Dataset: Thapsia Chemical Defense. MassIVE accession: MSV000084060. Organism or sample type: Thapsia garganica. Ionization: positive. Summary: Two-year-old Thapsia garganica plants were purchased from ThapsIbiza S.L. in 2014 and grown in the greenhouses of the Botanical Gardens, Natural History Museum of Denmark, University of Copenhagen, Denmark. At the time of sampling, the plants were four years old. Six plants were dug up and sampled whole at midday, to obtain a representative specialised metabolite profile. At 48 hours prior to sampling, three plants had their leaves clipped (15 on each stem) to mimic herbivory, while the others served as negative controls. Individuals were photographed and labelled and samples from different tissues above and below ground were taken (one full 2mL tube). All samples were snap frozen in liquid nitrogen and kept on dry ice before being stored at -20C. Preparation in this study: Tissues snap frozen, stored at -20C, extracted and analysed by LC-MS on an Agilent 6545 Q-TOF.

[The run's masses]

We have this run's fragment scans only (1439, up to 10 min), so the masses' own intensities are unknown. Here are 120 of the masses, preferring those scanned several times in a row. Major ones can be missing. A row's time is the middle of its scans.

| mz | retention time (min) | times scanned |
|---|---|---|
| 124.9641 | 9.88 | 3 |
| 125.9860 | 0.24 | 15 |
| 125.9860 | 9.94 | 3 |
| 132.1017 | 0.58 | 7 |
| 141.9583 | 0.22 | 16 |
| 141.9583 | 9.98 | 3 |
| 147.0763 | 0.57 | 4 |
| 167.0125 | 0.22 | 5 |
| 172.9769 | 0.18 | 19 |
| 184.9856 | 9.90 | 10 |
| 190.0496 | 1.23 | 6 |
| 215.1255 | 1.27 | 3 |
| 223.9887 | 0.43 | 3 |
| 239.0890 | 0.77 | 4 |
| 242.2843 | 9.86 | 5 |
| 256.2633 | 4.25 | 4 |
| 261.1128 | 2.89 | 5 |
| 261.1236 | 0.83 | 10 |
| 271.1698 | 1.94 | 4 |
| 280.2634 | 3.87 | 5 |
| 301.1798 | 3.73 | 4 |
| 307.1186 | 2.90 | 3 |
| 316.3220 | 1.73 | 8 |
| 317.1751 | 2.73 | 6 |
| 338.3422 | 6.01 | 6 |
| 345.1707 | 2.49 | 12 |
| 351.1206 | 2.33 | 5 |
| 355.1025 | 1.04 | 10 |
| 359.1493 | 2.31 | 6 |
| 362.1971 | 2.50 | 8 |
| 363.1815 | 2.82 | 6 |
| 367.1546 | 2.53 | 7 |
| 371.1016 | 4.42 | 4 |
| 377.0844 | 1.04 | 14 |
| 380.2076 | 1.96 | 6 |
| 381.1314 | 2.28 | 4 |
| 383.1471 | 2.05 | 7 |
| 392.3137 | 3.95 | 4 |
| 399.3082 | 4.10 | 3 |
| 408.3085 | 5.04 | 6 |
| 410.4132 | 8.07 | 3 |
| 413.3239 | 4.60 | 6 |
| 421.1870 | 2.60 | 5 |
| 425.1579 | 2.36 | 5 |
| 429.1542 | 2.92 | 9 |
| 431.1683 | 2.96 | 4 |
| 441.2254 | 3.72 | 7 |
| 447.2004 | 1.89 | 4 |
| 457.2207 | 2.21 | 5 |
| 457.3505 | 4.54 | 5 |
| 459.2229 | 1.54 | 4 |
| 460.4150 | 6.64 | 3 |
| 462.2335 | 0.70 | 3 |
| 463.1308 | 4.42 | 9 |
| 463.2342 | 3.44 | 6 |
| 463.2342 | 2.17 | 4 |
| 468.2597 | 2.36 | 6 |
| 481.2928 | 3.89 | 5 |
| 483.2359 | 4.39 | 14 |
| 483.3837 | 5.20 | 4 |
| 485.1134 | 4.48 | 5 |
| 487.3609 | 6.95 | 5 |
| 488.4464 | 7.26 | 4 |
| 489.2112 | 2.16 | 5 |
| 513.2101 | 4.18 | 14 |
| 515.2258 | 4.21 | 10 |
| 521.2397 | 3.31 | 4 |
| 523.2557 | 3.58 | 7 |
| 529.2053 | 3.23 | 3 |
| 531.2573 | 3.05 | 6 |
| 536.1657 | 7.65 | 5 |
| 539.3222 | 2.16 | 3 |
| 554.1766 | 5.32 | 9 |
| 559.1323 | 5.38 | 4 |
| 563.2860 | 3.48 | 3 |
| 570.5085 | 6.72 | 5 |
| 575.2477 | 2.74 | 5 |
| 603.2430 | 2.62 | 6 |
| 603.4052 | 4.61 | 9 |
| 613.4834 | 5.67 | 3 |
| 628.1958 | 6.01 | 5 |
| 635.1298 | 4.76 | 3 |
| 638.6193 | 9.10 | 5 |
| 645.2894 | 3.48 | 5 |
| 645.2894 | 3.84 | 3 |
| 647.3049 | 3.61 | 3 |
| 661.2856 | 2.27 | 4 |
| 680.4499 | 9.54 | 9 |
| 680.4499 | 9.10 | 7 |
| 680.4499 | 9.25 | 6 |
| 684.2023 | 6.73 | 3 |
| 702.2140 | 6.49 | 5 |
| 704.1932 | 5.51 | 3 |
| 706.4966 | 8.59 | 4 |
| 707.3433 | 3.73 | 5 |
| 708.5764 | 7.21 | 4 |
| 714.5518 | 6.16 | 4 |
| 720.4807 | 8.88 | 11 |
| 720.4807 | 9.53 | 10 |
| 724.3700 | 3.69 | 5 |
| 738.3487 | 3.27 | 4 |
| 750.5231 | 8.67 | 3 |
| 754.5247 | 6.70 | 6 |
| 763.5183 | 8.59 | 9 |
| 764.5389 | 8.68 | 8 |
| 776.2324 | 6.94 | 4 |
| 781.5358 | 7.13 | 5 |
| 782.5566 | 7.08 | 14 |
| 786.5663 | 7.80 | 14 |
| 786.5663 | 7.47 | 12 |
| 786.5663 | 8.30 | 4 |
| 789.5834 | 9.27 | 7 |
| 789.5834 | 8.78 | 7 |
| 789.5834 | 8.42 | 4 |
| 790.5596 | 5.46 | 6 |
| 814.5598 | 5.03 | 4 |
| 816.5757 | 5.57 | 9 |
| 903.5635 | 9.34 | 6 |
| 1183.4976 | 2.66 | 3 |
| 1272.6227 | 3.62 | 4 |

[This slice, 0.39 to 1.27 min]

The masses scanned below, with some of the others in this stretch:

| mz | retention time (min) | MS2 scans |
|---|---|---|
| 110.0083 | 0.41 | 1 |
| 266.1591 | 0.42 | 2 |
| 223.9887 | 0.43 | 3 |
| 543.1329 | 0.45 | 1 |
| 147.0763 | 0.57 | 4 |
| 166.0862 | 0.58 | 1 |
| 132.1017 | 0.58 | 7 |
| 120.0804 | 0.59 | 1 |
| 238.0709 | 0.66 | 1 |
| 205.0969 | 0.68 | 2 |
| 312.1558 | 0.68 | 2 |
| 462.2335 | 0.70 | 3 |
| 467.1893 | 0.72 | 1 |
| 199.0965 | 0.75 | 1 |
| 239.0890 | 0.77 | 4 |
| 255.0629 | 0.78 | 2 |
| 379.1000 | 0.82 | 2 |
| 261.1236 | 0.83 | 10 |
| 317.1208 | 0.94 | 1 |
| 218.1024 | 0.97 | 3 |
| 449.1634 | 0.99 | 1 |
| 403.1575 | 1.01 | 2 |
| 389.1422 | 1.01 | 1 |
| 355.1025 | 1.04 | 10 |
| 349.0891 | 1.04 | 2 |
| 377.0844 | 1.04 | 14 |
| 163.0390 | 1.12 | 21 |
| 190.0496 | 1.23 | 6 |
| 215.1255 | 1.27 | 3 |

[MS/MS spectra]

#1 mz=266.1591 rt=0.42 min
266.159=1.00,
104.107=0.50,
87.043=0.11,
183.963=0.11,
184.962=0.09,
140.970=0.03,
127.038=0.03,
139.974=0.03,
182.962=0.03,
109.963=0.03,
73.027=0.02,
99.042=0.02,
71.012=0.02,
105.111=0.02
C11H24NO6+; most likely C11H24NO6 as [M]+. No structure assigned. Confidence 0.90. Class: Organooxygen compounds. A better scan would help confirm this.
Annotated peaks:
  m/z 71.012 C3H3O2+
  m/z 87.043 C4H7O2+
  m/z 104.107 C5H14NO+
  m/z 127.038 C6H7O3+
  m/z 266.159 C11H24NO6+ (precursor)
Candidates for C11H24NO6 [M]+, with the chance of each:
  0.44 C[N+](C)(C)CCOC1OC(CO)C(O)C(O)C1O
  0.05 C[N+](C)(C)CCOC1(CO)OC(CO)C(O)C1O (in silico)
  0.51 none of these

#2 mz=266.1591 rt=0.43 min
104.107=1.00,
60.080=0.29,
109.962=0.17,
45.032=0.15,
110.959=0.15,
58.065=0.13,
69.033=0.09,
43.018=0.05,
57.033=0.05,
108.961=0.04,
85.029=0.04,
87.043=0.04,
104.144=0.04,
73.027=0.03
C11H24NO6+; most likely C11H24NO6 as [M]+. No structure assigned. Confidence 0.94.
Annotated peaks:
  m/z 43.018 C2H3O+
  m/z 45.032 C2H5O+
  m/z 57.033 C3H5O+
  m/z 58.065 C3H8N+
  m/z 60.080 C3H10N+
  m/z 69.033 C4H5O+
  m/z 85.029 C4H5O2+
  m/z 104.107 C5H14NO+
Candidates for C11H24NO6 [M]+, with the chance of each:
  0.49 C[N+](C)(C)CCOC1OC(CO)C(O)C(O)C1O
  0.05 C[N+](C)(C)CCOC1(CO)OC(CO)C(O)C1O (in silico)
  0.46 none of these

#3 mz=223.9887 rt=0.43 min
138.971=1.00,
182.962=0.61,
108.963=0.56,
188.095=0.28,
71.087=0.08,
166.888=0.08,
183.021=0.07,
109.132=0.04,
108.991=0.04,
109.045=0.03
Likely inorganic or metal-containing ion. Confidence 0.80.

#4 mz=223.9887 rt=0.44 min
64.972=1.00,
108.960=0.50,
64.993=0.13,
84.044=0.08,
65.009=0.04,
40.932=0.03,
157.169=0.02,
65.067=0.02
Likely inorganic or metal-containing ion. Confidence 0.80.

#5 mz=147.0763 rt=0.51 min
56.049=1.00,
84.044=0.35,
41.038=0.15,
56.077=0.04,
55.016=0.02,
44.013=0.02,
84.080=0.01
Likely Glutamine, NC(=O)CCC(N)C(=O)O (C5H10N2O3, [M+H]+). Confidence 0.88.
Annotated peaks:
  m/z 41.038 C3H5+
  m/z 56.049 C3H6N+ loss of C2H5NO3
  m/z 84.044 C4H6NO+ loss of CH5NO2
Candidates for C5H10N2O3 [M+H]+, with the chance of each:
  0.88 Glutamine, NC(=O)CCC(N)C(=O)O
  0.12 none of these

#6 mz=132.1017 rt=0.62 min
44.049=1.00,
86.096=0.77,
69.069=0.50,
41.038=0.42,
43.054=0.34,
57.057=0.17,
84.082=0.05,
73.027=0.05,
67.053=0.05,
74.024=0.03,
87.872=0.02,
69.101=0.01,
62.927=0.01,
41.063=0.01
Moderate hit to Isoleucine, CCC(C)C(N)C(=O)O; C6H13NO2 as [M+H]+. The formula is firmer than the structure. Ambiguous: Leucine (CC(C)CC(N)C(=O)O) fits too.
Annotated peaks:
  m/z 41.038 C3H5+ loss of C3H9NO2
  m/z 44.049 C2H6N+ loss of C4H8O2
  m/z 69.069 C5H9+ loss of CH5NO2
  m/z 86.096 C5H12N+ loss of CH2O2

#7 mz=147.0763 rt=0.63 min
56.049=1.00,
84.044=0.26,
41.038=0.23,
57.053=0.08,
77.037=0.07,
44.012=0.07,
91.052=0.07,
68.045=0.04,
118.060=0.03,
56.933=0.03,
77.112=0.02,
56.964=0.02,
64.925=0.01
Likely Glutamine, NC(=O)CCC(N)C(=O)O (C5H10N2O3, [M+H]+). Confidence 0.87. Class: Carboxylic acids and derivatives.
Annotated peaks:
  m/z 41.038 C3H5+
  m/z 44.012 CH2NO+
  m/z 56.049 C3H6N+ loss of C2H5NO3
  m/z 84.044 C4H6NO+ loss of CH5NO2
Candidates for C5H10N2O3 [M+H]+, with the chance of each:
  0.87 Glutamine, NC(=O)CCC(N)C(=O)O
  0.13 none of these

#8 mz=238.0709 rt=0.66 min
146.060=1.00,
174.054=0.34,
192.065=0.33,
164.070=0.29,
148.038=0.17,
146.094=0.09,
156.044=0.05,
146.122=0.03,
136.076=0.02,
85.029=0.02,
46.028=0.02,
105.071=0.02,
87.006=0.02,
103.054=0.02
C11H12NO5+; most likely C11H11NO5 as [M+H]+. No structure assigned. Confidence 0.95.
Annotated peaks:
  m/z 146.060 C9H8NO+ loss of C2H4O4
  m/z 148.038 C8H6NO2+ loss of C3H6O3
  m/z 156.044 C10H6NO+
  m/z 164.070 C9H10NO2+ loss of C2H2O3
  m/z 174.054 C10H8NO2+ loss of CH2O2 + H2O
  m/z 192.065 C10H10NO3+ loss of CH2O2

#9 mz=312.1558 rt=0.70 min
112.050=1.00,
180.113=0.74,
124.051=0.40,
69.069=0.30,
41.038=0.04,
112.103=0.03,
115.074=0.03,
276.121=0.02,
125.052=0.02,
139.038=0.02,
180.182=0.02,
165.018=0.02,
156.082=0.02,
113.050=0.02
C14H22N3O5+; most likely C14H21N3O5 as [M+H]+. No structure assigned. A better scan would help confirm this. Confidence 0.89.
Annotated peaks:
  m/z 69.069 C5H9+
  m/z 112.050 C4H6N3O+
  m/z 124.051 C5H6N3O+
  m/z 180.113 C9H14N3O+
Candidates for C14H21N3O5 [M+H]+, with the chance of each:
  0.11 CC(C)=CCNc1ccn(C2OC(CO)C(O)C2O)c(=O)n1 (in silico)
  0.89 none of these

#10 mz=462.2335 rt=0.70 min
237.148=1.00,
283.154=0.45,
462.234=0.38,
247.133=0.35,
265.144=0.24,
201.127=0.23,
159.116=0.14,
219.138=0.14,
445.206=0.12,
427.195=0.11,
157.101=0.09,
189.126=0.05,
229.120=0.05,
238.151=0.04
C21H36NO10+; most likely C21H32O10 as [M+NH4]+. No structure assigned. Confidence 0.97. Class: Prenol lipids.
Annotated peaks:
  m/z 157.101 C12H13+
  m/z 159.116 C12H15+
  m/z 189.126 C13H17O+
  m/z 201.127 C14H17O+
  m/z 219.138 C14H19O2+
  m/z 237.148 C14H21O3+
  m/z 247.133 C15H19O3+
  m/z 265.144 C15H21O4+
  m/z 283.154 C15H23O5+
  m/z 427.195 C21H31O9+ loss of H2O + NH3
  m/z 445.206 C21H33O10+ loss of NH3
  m/z 462.234 C21H36NO10+ (precursor)

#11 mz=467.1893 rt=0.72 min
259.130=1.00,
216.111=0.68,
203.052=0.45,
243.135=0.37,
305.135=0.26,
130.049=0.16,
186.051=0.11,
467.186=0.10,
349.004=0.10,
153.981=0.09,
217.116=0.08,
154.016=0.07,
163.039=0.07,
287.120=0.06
Comes out with scan 10, and the two masses fit one molecule, C21H32O10, as [M+NH4]+ there and [M+Na]+ here. So this ion is probably C21H32NaO10+.
Annotated peaks:
  m/z 163.039 C9H7O3+
  m/z 186.051 C8H10O5+•
  m/z 203.052 C6H12NaO6+
  m/z 216.111 C12H17NaO2+•
  m/z 243.135 C14H20NaO2+
  m/z 259.130 C14H20NaO3+
  m/z 305.135 C15H22NaO5+
  m/z 467.186 C21H32NaO10+ (precursor)

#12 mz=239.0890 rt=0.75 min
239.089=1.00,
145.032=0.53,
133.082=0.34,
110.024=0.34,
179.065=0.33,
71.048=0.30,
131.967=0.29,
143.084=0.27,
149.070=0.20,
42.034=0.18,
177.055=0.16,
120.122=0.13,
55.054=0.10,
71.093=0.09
Small ions: 55.054 C4H7+, 42.034 C2H4N+.

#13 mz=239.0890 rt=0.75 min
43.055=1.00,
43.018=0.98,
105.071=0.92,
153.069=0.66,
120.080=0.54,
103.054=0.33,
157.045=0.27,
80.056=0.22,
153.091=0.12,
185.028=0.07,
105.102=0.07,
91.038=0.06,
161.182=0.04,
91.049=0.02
Small ions: 120.080 C8H10N+, 105.102 C4H13N2O+, 103.054 C8H7+, 91.038 C3H7O3+, 43.055 C3H7+, 43.018 C2H3O+. Possible markers: 120.080 (phenylalanine immonium).

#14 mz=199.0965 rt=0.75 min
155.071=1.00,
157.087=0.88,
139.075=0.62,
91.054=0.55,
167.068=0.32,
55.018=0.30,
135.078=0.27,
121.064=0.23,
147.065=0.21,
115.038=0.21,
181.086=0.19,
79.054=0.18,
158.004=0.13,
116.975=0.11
Ion formula C10H15O4+; adduct and structure open. Confidence 0.98.
Annotated peaks:
  m/z 55.018 C3H3O+
  m/z 79.054 C6H7+
  m/z 91.054 C7H7+
  m/z 115.038 C5H7O3+ loss of C5H8O
  m/z 121.064 C8H9O+ loss of C2H6O3
  m/z 139.075 C8H11O2+ loss of C2H4O2
  m/z 147.065 C6H11O4+ loss of C4H4
  m/z 155.071 C8H11O3+ loss of C2H4O
  m/z 157.087 C8H13O3+ loss of C2H2O
  m/z 181.086 C10H13O3+ loss of H2O
Candidates for C10H14O4 [M+H]+, with the chance of each:
  0.22 CC(=O)OC12C=CC(O)CC1OCC2
  0.07 methyl 1,4-dioxaspiro[4.5]dec-7-ene-8-carboxylate, COC(=O)C1=CCC2(CC1)OCCO2
  0.71 none of these

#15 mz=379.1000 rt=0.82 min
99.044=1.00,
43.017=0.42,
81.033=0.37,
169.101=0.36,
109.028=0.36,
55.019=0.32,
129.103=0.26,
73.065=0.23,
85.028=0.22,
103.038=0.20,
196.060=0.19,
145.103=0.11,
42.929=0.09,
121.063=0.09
Tentative formulas, best first: C14H15N6O7+ 0.20. Small ions: 169.101 C13H13+, 129.103 C6H13N2O+, 85.028 C4H5O2+, 55.019 C3H3O+, 43.017 C2H3O+.

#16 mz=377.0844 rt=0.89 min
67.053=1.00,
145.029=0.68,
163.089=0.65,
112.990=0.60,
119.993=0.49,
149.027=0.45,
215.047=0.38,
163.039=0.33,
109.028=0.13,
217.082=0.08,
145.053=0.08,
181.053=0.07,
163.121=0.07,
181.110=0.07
C16H18NaO9+; most likely C16H18O9 as [M+Na]+. No structure assigned. A better scan would help confirm this. Confidence 0.80.
Annotated peaks:
  m/z 67.053 C5H7+
  m/z 109.028 C6H5O2+
  m/z 145.029 C9H5O2+
  m/z 163.039 C9H7O3+
  m/z 217.082 C11H14NaO3+
Candidates for C16H18O9 [M+Na]+, with the chance of each:
  0.06 Chlorogenic Acid, O=C(C=Cc1ccc(O)c(O)c1)OC1CC(O)(C(=O)O)CC(O)C1O
  0.04 1-Caffeoylquinic acid, O=C(C=Cc1ccc(O)c(O)c1)OC1(C(=O)O)CC(O)C(O)C(O)C1
  0.03 Cryptochlorogenic acid, O=C(C=Cc1ccc(O)c(O)c1)OC1C(O)CC(O)(C(=O)O)CC1O
  0.87 none of these

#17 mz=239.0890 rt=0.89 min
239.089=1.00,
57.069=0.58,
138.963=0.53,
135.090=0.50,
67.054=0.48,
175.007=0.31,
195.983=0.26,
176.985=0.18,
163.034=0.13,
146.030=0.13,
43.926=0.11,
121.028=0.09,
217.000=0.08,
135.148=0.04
Small ions: 67.054 C5H7+, 57.069 C4H9+.

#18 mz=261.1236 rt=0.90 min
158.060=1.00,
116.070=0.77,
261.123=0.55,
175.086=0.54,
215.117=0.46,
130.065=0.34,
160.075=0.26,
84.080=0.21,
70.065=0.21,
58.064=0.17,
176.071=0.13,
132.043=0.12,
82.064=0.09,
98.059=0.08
Ion formula C14H17N2O3+; adduct and structure open. Confidence 0.91. Class: Carboxylic acids and derivatives.
Annotated peaks:
  m/z 58.064 C3H8N+
  m/z 70.065 C4H8N+
  m/z 82.064 C5H8N+
  m/z 84.080 C5H10N+
  m/z 98.059 C5H8NO+
  m/z 116.070 C5H10NO2+
  m/z 130.065 C9H8N+
  m/z 132.043 C8H6NO+
  m/z 158.060 C10H8NO+
  m/z 160.075 C10H10NO+
  m/z 175.086 C10H11N2O+ loss of C4H6O2
  m/z 176.071 C10H10NO2+ loss of C4H7NO
  m/z 215.117 C13H15N2O+ loss of CH2O2
  m/z 261.123 C14H17N2O3+ (precursor)

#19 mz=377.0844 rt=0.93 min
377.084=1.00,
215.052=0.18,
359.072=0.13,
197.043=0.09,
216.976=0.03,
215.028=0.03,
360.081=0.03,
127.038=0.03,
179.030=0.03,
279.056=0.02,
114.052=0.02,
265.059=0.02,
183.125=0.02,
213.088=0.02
Tentatively Chlorogenic Acid, O=C(C=Cc1ccc(O)c(O)c1)OC1CC(O)(C(=O)O)CC(O)C1O or a related isomer (C16H18O9, [M+Na]+). Confidence 0.57.
Annotated peaks:
  m/z 127.038 C6H7O3+
  m/z 179.030 C7H8NaO4+
  m/z 213.088 C12H14NaO2+
  m/z 215.052 C7H12NaO6+
  m/z 359.072 C16H16NaO8+ loss of H2O
  m/z 360.081 C16H17NaO8+•
  m/z 377.084 C16H18NaO9+ (precursor)
Candidates for C16H18O9 [M+Na]+, with the chance of each:
  0.21 Chlorogenic Acid, O=C(C=Cc1ccc(O)c(O)c1)OC1CC(O)(C(=O)O)CC(O)C1O
  0.07 1-Caffeoylquinic acid, O=C(C=Cc1ccc(O)c(O)c1)OC1(C(=O)O)CC(O)C(O)C(O)C1
  0.04 O=C(C=Cc1ccc(O)c(O)c1)OC1CC(O)C(C(=O)O)C(O)C1O
  0.03 O=C(C=Cc1ccc(O)c(O)c1)OC1(O)CC(O)C(O)C(C(=O)O)C1
  0.03 Cryptochlorogenic acid, O=C(C=Cc1ccc(O)c(O)c1)OC1C(O)CC(O)(C(=O)O)CC1O
  0.62 none of these

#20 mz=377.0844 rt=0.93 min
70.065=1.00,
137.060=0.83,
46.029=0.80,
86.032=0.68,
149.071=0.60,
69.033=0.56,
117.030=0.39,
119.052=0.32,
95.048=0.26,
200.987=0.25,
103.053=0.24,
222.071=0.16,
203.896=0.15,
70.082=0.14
Small ions: 137.060 C8H9O2+, 70.065 C4H8N+. Possible markers: 70.065 (proline immonium).

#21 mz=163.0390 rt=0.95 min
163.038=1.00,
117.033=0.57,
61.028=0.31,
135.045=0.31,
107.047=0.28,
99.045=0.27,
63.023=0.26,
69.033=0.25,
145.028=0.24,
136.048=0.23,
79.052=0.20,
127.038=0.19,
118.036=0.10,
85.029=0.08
C9H7O3+; most likely C9H6O3 as [M+H]+. No structure assigned.

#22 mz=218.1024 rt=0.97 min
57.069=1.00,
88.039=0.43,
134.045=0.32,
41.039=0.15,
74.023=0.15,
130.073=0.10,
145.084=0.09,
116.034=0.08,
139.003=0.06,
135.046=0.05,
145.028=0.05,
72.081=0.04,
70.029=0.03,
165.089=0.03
C9H16NO5+; most likely C9H15NO5 as [M+H]+. No structure assigned. Confidence 0.97.
Annotated peaks:
  m/z 41.039 C3H5+
  m/z 57.069 C4H9+
  m/z 74.023 C2H4NO2+
  m/z 88.039 C3H6NO2+
  m/z 116.034 C4H6NO3+
  m/z 134.045 C4H8NO4+ loss of C5H8O

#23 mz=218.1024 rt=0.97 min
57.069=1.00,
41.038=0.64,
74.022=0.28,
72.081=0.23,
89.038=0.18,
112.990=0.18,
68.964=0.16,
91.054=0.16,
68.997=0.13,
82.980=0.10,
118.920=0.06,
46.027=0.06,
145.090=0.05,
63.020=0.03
C9H16NO5+; most likely C9H15NO5 as [M+H]+. No structure assigned. Confidence 0.93. Class: Carboxylic acids and derivatives. A better scan would help confirm this.
Annotated peaks:
  m/z 41.038 C3H5+
  m/z 57.069 C4H9+
  m/z 68.997 C3HO2+
  m/z 72.081 C4H10N+
  m/z 89.038 C7H5+
  m/z 91.054 C7H7+

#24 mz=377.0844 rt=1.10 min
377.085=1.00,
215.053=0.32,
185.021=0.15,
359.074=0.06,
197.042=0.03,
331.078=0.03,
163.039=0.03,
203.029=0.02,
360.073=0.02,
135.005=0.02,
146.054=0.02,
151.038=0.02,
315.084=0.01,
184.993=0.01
C16H18O9, [M+Na]+: Chlorogenic Acid or an isomer (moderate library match). O=C(C=Cc1ccc(O)c(O)c1)OC1CC(O)(C(=O)O)CC(O)C1O.
Annotated peaks:
  m/z 163.039 C9H7O3+
  m/z 185.021 C9H6NaO3+
  m/z 197.042 C7H10NaO5+
  m/z 215.053 C7H12NaO6+
  m/z 331.078 C15H16NaO7+ loss of CH2O2
  m/z 359.074 C16H16NaO8+ loss of H2O
  m/z 377.085 C16H18NaO9+ (precursor)

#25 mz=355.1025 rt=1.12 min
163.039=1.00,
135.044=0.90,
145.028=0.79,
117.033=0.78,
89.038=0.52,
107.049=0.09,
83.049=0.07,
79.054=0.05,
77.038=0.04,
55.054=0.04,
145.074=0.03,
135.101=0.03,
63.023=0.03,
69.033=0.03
Comes out with scan 19, and the two masses fit one molecule, C16H18O9, as [M+Na]+ there and [M+H]+ here. C16H18O9, seen as [M+H]+. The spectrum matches Chlorogenic Acid, O=C(C=Cc1ccc(O)c(O)c1)OC1CC(O)(C(=O)O)CC(O)C1O (MSI level 2). Ambiguous: Cryptochlorogenic acid (O=C(C=Cc1ccc(O)c(O)c1)OC1C(O)CC(O)(C(=O)O)CC1O) fits too.
Annotated peaks:
  m/z 55.054 C4H7+
  m/z 63.023 C5H3+
  m/z 69.033 C4H5O+
  m/z 77.038 C6H5+
  m/z 79.054 C6H7+
  m/z 83.049 C5H7O+
  m/z 89.038 C7H5+
  m/z 107.049 C7H7O+
  m/z 117.033 C8H5O+
  m/z 135.044 C8H7O2+
  m/z 145.028 C9H5O2+
  m/z 163.039 C9H7O3+

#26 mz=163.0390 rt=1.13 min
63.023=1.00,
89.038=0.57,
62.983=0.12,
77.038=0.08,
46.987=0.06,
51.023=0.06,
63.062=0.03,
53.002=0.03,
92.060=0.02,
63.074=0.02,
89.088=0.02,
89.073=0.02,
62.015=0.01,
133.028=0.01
Ion formula C9H7O3+; adduct and structure open. May be an in-source fragment. Confidence 1.00.
Annotated peaks:
  m/z 51.023 C4H3+
  m/z 63.023 C5H3+
  m/z 77.038 C6H5+ loss of C3H2O3
  m/z 89.038 C7H5+ loss of C2H2O3

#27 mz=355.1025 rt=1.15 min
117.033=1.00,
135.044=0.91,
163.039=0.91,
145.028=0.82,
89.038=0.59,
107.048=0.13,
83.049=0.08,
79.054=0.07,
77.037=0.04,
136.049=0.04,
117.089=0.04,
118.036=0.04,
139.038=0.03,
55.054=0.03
This mass peaks at the same time as that of scan 19, and together they fit one molecule, C16H18O9, as [M+Na]+ there and [M+H]+ here. [M+H]+ of Chlorogenic Acid (C16H18O9); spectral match. O=C(C=Cc1ccc(O)c(O)c1)OC1CC(O)(C(=O)O)CC(O)C1O Could also be Cryptochlorogenic acid (O=C(C=Cc1ccc(O)c(O)c1)OC1C(O)CC(O)(C(=O)O)CC1O).
Annotated peaks:
  m/z 55.054 C4H7+
  m/z 77.037 C6H5+
  m/z 79.054 C6H7+
  m/z 83.049 C5H7O+
  m/z 89.038 C7H5+
  m/z 107.048 C7H7O+
  m/z 117.033 C8H5O+
  m/z 135.044 C8H7O2+
  m/z 145.028 C9H5O2+
  m/z 163.039 C9H7O3+

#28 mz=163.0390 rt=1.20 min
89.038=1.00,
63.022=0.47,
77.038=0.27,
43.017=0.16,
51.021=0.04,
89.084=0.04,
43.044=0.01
Ion formula C9H7O3+; adduct and structure open. May be an in-source fragment. Confidence 1.00.
Annotated peaks:
  m/z 43.017 C2H3O+
  m/z 63.022 C5H3+
  m/z 77.038 C6H5+ loss of C3H2O3
  m/z 89.038 C7H5+ loss of C2H2O3

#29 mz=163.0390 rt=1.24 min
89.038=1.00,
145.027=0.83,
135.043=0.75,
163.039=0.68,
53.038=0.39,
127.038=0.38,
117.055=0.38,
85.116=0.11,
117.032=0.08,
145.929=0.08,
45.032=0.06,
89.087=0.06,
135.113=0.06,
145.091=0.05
Ion formula C9H7O3+; adduct and structure open. May be an in-source fragment. Confidence 1.00.
Annotated peaks:
  m/z 89.038 C7H5+ loss of C2H2O3
  m/z 135.043 C8H7O2+ loss of CO
  m/z 145.027 C9H5O2+ loss of H2O
  m/z 163.039 C9H7O3+ (precursor)

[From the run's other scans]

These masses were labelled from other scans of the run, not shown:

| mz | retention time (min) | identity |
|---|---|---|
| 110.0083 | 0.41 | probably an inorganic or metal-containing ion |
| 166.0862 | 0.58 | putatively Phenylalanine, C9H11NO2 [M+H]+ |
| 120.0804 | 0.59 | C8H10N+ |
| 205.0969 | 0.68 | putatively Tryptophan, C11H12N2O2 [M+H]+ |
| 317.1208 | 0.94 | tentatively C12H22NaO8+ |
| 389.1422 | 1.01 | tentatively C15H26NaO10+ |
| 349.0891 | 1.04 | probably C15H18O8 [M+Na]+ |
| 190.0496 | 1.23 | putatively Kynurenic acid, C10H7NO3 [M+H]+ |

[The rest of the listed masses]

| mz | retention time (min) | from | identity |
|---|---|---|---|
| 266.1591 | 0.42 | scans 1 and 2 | probably C11H24NO6 [M]+ |
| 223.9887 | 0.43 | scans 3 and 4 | probably an inorganic or metal-containing ion |
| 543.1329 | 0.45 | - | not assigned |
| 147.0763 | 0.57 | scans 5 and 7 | likely Glutamine, C5H10N2O3 [M+H]+ |
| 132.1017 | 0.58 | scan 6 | tentatively Isoleucine or an isomer, C6H13NO2 [M+H]+ |
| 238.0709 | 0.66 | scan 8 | probably C11H11NO5 [M+H]+ |
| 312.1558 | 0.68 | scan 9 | probably C14H21N3O5 [M+H]+ |
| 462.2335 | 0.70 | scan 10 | probably C21H32O10 [M+NH4]+ |
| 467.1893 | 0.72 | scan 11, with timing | probably [M+Na]+ of the molecule that gives 462.2335 (C21H32O10) |
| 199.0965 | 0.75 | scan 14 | C10H15O4+ |
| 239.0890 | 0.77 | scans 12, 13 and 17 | not assigned |
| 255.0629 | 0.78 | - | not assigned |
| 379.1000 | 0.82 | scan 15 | not assigned |
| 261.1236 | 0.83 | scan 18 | C14H17N2O3+ |
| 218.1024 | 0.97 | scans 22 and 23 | probably C9H15NO5 [M+H]+ |
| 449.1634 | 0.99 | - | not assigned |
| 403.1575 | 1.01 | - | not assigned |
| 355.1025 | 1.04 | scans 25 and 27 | putatively Chlorogenic Acid or an isomer, C16H18O9 [M+H]+ |
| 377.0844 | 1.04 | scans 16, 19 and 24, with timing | probably [M+Na]+ of the molecule that gives 355.1025 (putatively Chlorogenic Acid or an isomer) |
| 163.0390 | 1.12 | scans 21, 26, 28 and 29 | probably C9H6O3 [M+H]+ |
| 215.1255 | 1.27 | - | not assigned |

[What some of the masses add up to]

- At 0.70 min, 2 masses probably come from one molecule, C21H32O10: 462.2335 [M+NH4]+ and 467.1893 [M+Na]+.
- At 1.04 min, 2 masses probably come from one molecule, putatively Chlorogenic Acid or an isomer (C16H18O9): 355.1025 [M+H]+ and 377.0844 [M+Na]+.